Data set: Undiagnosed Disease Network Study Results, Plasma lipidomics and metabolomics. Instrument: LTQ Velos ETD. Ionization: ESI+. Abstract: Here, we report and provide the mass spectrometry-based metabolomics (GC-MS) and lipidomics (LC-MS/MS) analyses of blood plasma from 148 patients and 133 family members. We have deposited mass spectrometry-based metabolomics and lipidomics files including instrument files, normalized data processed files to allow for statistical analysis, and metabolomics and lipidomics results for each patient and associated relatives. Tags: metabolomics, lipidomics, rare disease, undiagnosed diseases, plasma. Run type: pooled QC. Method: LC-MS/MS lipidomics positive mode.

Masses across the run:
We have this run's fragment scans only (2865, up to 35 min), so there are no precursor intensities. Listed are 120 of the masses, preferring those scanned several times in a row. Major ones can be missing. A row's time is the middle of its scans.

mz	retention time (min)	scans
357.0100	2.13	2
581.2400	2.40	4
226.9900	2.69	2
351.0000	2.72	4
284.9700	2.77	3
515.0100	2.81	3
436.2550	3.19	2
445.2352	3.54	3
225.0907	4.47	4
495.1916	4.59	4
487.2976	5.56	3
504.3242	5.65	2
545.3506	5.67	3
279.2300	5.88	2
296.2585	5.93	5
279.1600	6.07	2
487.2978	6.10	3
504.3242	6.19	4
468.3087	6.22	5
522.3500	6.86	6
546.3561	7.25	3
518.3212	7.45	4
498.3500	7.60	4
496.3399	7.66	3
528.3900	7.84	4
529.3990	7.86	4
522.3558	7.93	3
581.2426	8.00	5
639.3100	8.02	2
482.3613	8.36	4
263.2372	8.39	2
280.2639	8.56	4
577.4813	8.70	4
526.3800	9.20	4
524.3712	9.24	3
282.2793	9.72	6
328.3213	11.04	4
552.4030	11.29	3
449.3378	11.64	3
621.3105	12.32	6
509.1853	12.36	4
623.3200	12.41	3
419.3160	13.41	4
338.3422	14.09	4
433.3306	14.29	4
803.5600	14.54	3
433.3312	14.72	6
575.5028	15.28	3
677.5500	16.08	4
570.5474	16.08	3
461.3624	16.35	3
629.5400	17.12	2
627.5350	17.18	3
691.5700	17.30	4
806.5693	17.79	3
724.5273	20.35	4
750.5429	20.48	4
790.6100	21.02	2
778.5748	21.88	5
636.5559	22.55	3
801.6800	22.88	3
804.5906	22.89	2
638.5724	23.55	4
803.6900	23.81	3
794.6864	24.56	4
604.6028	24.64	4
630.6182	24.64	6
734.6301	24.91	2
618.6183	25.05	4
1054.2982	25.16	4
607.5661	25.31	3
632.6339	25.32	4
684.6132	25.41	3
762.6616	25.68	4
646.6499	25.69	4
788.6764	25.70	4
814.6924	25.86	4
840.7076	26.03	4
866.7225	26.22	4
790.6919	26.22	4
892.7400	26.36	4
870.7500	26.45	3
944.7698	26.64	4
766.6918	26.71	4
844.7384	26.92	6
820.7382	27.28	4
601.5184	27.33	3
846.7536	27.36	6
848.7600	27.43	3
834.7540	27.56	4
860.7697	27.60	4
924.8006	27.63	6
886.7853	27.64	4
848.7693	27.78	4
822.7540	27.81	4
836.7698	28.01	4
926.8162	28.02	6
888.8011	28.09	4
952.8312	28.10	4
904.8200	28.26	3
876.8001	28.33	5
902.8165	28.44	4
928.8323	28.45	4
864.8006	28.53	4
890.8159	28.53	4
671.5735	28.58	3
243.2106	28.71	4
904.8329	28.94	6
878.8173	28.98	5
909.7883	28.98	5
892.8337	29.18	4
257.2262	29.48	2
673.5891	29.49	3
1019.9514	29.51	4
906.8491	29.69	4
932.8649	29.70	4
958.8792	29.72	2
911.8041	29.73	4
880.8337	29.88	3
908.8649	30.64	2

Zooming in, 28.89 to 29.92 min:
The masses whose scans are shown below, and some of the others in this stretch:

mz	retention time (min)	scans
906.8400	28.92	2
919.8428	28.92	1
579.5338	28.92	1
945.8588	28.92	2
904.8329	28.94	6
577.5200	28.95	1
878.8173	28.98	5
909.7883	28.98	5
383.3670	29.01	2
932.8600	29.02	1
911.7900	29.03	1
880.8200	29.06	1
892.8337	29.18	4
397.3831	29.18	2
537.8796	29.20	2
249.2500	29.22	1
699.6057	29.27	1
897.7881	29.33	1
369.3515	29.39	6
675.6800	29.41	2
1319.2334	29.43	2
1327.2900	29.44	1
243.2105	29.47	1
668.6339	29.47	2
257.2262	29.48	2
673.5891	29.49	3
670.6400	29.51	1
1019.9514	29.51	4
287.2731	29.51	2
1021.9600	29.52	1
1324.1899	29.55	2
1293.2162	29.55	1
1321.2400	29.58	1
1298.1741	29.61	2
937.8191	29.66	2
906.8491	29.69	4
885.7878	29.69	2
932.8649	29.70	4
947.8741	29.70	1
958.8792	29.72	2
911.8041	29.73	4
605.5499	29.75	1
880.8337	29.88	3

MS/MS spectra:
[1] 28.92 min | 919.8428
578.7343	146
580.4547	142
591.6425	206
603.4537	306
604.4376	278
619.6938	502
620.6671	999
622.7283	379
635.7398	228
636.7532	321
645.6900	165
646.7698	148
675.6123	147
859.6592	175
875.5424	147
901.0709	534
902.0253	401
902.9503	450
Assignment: Ion formula probably C57H111N2O6+. Another ion of the same compound would help confirm this.

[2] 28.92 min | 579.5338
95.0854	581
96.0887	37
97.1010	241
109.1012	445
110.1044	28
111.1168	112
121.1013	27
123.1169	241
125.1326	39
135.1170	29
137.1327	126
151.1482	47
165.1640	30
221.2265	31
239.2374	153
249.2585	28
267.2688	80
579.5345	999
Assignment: Ion formula probably C37H71O4+.
Annotated peaks:
m/z 95.0854 C7H11+
m/z 97.1010 C7H13+
m/z 109.1012 C8H13+
m/z 111.1168 C8H15+
m/z 121.1013 C9H13+
m/z 123.1169 C9H15+
m/z 125.1326 C9H17+
m/z 135.1170 C10H15+
m/z 137.1327 C10H17+
m/z 151.1482 C11H19+
m/z 165.1640 C12H21+
m/z 221.2265 C16H29+
m/z 239.2374 C16H31O+
m/z 249.2585 C18H33+
m/z 267.2688 C18H35O+
m/z 579.5345 precursor

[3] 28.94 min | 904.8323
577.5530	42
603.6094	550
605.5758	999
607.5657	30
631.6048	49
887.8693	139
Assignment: Ion formula probably C57H110NO6+. This scan alone may not settle the call. Confidence 0.81.
Annotated peaks:
m/z 577.5530 C38H73O3+
m/z 603.6094 C41H79O2+
m/z 631.6048 C42H79O3+

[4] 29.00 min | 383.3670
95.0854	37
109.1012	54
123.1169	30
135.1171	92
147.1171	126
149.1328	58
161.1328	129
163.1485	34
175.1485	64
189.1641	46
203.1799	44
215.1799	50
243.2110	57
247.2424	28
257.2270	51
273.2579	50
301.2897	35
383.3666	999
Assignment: The ion is C28H47+. Confidence 1.00.
Annotated peaks:
m/z 95.0854 C7H11+
m/z 109.1012 C8H13+
m/z 123.1169 C9H15+
m/z 135.1171 C10H15+
m/z 147.1171 C11H15+
m/z 149.1328 C11H17+
m/z 161.1328 C12H17+
m/z 163.1485 C12H19+
m/z 175.1485 C13H19+
m/z 189.1641 C14H21+
m/z 203.1799 C15H23+
m/z 215.1799 C16H23+
m/z 243.2110 C18H27+
m/z 247.2424 C18H31+
m/z 257.2270 C19H29+
m/z 273.2579 C20H33+
m/z 301.2897 C22H37+ (C6H10 lost)
m/z 383.3666 precursor

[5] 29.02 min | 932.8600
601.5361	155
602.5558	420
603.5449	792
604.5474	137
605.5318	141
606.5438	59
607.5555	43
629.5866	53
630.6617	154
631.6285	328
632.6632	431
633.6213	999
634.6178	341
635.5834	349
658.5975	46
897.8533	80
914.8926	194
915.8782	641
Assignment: Ion formula probably C59H114NO6+.

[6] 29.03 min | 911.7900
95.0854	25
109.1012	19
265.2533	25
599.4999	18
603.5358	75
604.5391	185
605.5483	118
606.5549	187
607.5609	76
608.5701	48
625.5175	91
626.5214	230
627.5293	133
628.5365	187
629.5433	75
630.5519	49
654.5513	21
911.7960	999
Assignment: Ion formula probably C57H106NaO6+.

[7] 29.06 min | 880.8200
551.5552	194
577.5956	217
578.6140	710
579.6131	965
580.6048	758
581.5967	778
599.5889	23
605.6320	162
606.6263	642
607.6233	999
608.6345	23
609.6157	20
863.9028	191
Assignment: Ion formula probably C55H108NO6+. What was isolated is the M+2 isotope of that ion.

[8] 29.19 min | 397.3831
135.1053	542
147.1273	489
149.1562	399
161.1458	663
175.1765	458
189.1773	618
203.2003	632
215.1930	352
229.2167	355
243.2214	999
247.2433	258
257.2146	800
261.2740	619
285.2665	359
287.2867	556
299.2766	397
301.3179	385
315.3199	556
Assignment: Ion formula probably C29H49+. This scan alone may not settle the call. Some main peaks are unassigned, so the spectrum may be mixed.

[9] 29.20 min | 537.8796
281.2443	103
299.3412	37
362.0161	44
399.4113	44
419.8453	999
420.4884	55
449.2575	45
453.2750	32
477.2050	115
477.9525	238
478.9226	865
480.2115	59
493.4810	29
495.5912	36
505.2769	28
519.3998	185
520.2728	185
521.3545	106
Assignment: Likely inorganic or metal-containing ion. This scan alone may not settle the call. Confidence 0.78.

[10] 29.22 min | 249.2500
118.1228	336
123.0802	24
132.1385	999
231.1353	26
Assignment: No confident formula. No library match.

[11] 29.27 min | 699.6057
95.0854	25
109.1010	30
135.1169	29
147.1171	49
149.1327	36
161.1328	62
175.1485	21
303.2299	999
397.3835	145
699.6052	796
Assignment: [M+Na]+ of C47H80O2; probably SE 29:1/18:2, CCCCCC=CCC=CCCCCCCCC(=O)OC1CCC2(C)C(=CCC3C2CCC2(C)C(C(C)CCC(CC)C(C)C)CCC32)C1 or a near isomer. Confidence 0.79. Likely class: Steroids and steroid derivatives.
Annotated peaks:
m/z 147.1171 C11H15+
m/z 161.1328 C12H17+
m/z 303.2299 C18H32NaO2+
m/z 397.3835 C29H49+
m/z 699.6052 precursor

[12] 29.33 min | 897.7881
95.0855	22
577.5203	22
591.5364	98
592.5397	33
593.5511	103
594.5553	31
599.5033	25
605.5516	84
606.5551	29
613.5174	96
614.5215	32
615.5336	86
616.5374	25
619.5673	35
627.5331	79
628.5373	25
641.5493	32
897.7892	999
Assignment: C56H106NaO6+; most likely C56H106O6 as [M+Na]+. No structure assigned. Confidence 0.82.
Annotated peaks:
m/z 95.0855 C7H11+
m/z 577.5203 C37H69O4+
m/z 591.5364 C38H71O4+
m/z 599.5033 C37H68NaO4+
m/z 613.5174 C38H70NaO4+
m/z 627.5331 C39H72NaO4+
m/z 641.5493 C40H74NaO4+
m/z 897.7892 precursor

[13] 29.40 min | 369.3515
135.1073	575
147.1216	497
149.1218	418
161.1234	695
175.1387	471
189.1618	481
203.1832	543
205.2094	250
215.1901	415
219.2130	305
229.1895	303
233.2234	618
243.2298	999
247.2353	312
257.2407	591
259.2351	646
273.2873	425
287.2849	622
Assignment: Ion formula probably C27H45+. This scan alone may not settle the call. Some main peaks are unassigned, so the spectrum may be mixed.

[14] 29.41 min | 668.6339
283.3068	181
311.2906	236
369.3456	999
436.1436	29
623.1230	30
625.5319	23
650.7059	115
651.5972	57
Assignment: The ion is C45H82NO2+. Some main peaks are unassigned, so the spectrum may be mixed.

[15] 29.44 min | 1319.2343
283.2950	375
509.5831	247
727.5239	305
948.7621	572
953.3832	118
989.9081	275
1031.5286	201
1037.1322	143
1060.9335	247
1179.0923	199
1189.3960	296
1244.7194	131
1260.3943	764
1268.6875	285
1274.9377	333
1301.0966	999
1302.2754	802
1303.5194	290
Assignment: The ion is C90H160NO4+. Another ion of the same compound would help confirm this. Some main peaks are unassigned, so the spectrum may be mixed.

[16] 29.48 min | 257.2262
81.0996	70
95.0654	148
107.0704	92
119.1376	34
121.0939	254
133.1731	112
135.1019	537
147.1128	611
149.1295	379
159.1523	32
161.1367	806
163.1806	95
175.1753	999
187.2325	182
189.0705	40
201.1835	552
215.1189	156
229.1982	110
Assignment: The ion is C19H29+. This scan alone may not settle the call. Some main peaks are unassigned, so the spectrum may be mixed.

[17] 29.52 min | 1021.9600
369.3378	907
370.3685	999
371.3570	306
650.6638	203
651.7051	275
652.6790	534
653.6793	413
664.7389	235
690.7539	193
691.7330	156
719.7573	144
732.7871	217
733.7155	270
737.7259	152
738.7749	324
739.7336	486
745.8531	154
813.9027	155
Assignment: Ion formula probably C72H123O2+. What was isolated is the M+2 isotope of that ion.

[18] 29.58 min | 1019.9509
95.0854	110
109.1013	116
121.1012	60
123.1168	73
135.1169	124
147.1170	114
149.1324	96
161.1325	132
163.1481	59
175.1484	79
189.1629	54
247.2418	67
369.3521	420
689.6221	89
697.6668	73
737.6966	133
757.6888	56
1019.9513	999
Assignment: C72H123O2+; most likely C72H122O2 as [M+H]+. No structure assigned. This scan alone may not settle the call. Confidence 0.71.
Candidates for C72H122O2 [M+H]+, with the chance of each:
CC(C)CCCC(C)C1CCC2C3CC=C4CC(CCCCCCCCC=CCCCCCCCC(=O)OC5CCC6(C)C(=CCC7C6CCC6(C)C(C(C)CCCC(C)C)CCC76)C5)CCC4(C)C3CCC12C: 25%
none of these: 75%
Annotated peaks:
m/z 95.0854 C7H11+
m/z 109.1013 C8H13+
m/z 121.1012 C9H13+
m/z 123.1168 C9H15+
m/z 135.1169 C10H15+
m/z 147.1170 C11H15+
m/z 149.1324 C11H17+
m/z 161.1325 C12H17+
m/z 163.1481 C12H19+
m/z 175.1484 C13H19+
m/z 189.1629 C14H21+
m/z 247.2418 C18H31+
m/z 369.3521 C27H45+
m/z 689.6221 C48H81O2+
m/z 697.6668 C51H85+
m/z 737.6966 C54H89+
m/z 757.6888 C53H89O2+
m/z 1019.9513 precursor

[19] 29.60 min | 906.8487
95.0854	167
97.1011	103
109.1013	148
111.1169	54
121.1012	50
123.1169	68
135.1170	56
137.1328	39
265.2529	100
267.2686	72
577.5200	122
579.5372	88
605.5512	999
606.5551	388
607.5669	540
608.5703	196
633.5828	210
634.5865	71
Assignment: Level 3: TG 54:1 | C57H108O6 | [M+NH4]+. Only the total of carbons and double bonds is known.
Annotated peaks:
m/z 95.0854 C7H11+
m/z 97.1011 C7H13+
m/z 109.1013 C8H13+
m/z 111.1169 C8H15+
m/z 121.1012 C9H13+
m/z 123.1169 C9H15+
m/z 135.1170 C10H15+
m/z 265.2529 C18H33O+
m/z 267.2686 C18H35O+
m/z 577.5200 C37H69O4+
m/z 579.5372 C37H71O4+
m/z 605.5512 C39H73O4+
m/z 607.5669 C39H75O4+
m/z 633.5828 C41H77O4+

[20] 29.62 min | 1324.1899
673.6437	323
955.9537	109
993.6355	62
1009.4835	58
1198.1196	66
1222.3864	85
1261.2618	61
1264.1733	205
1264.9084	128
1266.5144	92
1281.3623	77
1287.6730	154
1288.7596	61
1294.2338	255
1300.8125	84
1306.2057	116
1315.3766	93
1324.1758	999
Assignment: The ion is C90H156NaO4+. Another ion of the same compound would help confirm this.

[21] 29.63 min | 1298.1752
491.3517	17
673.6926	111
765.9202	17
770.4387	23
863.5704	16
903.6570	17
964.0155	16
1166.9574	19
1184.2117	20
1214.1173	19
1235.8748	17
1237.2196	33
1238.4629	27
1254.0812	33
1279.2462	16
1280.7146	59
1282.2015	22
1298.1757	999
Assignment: The ion is C90H153O4+. Another ion of the same compound would help confirm this.

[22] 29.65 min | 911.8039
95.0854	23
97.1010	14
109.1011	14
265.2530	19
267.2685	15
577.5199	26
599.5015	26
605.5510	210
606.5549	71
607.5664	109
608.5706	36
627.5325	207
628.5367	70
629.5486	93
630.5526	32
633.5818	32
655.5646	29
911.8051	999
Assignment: Comes out with scan 19, and together they fit one molecule, C57H108O6, as [M+NH4]+ there and [M+Na]+ here. The ion is then C57H108NaO6+.
Annotated peaks:
m/z 95.0854 C7H11+
m/z 97.1010 C7H13+
m/z 109.1011 C8H13+
m/z 265.2530 C18H33O+
m/z 267.2685 C18H35O+
m/z 599.5015 C37H68NaO4+
m/z 627.5325 C39H72NaO4+
m/z 655.5646 C41H76NaO4+
m/z 911.8051 precursor

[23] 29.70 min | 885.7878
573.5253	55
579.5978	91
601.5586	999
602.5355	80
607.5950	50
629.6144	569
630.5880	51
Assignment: C55H106NaO6+; most likely C55H106O6 as [M+Na]+. No structure assigned. Confidence 0.92. Likely class: Glycerolipids. This scan alone may not settle the call.
Annotated peaks:
m/z 573.5253 C38H69O3+
m/z 601.5586 C40H73O3+

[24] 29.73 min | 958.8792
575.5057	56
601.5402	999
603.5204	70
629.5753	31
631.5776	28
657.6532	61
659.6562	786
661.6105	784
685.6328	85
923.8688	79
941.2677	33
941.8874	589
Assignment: The ion is C61H116NO6+. Confidence 0.93.
Annotated peaks:
m/z 575.5057 C37H67O4+
m/z 601.5402 C36H73O6+
m/z 657.6532 C45H85O2+
m/z 661.6105 C43H81O4+
m/z 685.6328 C42H85O6+

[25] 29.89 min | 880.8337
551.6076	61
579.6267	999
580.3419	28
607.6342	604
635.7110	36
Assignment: Ion formula probably C55H110NO6+.

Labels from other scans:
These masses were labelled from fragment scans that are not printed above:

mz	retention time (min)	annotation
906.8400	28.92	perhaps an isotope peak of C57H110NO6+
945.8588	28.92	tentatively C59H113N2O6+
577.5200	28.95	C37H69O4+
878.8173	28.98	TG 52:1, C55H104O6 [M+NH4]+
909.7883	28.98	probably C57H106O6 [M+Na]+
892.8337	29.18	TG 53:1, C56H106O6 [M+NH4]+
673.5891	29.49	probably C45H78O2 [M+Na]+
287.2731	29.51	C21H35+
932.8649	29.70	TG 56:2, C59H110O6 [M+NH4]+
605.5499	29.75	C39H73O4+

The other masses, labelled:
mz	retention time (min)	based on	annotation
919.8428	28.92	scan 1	tentatively C57H111N2O6+
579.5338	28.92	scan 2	tentatively C37H71O4+
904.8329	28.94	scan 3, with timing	probably [M+NH4]+ of the molecule that gives 909.7883 (C57H106O6)
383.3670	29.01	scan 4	C28H47+
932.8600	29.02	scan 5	tentatively C59H114NO6+
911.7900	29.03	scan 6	perhaps an isotope peak of C57H106NaO6+
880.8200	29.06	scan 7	perhaps an isotope peak of C55H108NO6+
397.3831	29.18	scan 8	tentatively C29H49+ (the spectrum may be mixed)
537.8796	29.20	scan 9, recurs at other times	probably an inorganic or metal-containing ion (perhaps background, or a peak's tail)
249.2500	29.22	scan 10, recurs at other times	unknown (perhaps background, or a peak's tail)
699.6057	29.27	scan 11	likely SE 29:1/18:2 or an isomer, C47H80O2 [M+Na]+
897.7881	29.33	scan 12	probably C56H106O6 [M+Na]+
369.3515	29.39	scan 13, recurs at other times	tentatively C27H45+ (the spectrum may be mixed) (perhaps background, or a peak's tail)
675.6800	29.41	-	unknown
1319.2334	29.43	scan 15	probably C90H160NO4+ (the spectrum may be mixed)
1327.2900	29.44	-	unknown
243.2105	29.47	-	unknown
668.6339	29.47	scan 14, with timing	probably [M+NH4]+ of the molecule that gives 673.5891 (C45H78O2)
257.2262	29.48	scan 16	probably C19H29+ (the spectrum may be mixed)
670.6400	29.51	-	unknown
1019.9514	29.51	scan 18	probably C72H122O2 [M+H]+
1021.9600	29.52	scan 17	perhaps an isotope peak of C72H123O2+
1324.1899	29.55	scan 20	probably C90H156NaO4+
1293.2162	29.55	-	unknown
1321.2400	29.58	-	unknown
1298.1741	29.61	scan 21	probably C90H153O4+
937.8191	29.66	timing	probably [M+Na]+ of the molecule that gives 932.8649 (TG 56:2)
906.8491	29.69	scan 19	TG 54:1, C57H108O6 [M+NH4]+
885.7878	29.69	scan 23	probably C55H106O6 [M+Na]+
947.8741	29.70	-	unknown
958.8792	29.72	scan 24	C61H116NO6+
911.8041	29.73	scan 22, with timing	probably [M+Na]+ of the molecule that gives 906.8491 (TG 54:1)
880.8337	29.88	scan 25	tentatively C55H110NO6+

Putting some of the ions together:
- At 28.98 min, 2 masses probably come from one molecule, C57H106O6: 909.7883 [M+Na]+ and 904.8329 [M+NH4]+.
- At 29.49 min, 2 masses probably come from one molecule, C45H78O2: 673.5891 [M+Na]+ and 668.6339 [M+NH4]+.
- At 29.69 min, 2 masses probably come from one molecule, TG 54:1 (C57H108O6): 906.8491 [M+NH4]+ and 911.8041 [M+Na]+.
- At 29.70 min, 2 masses probably come from one molecule, TG 56:2 (C59H110O6): 932.8649 [M+NH4]+ and 937.8191 [M+Na]+.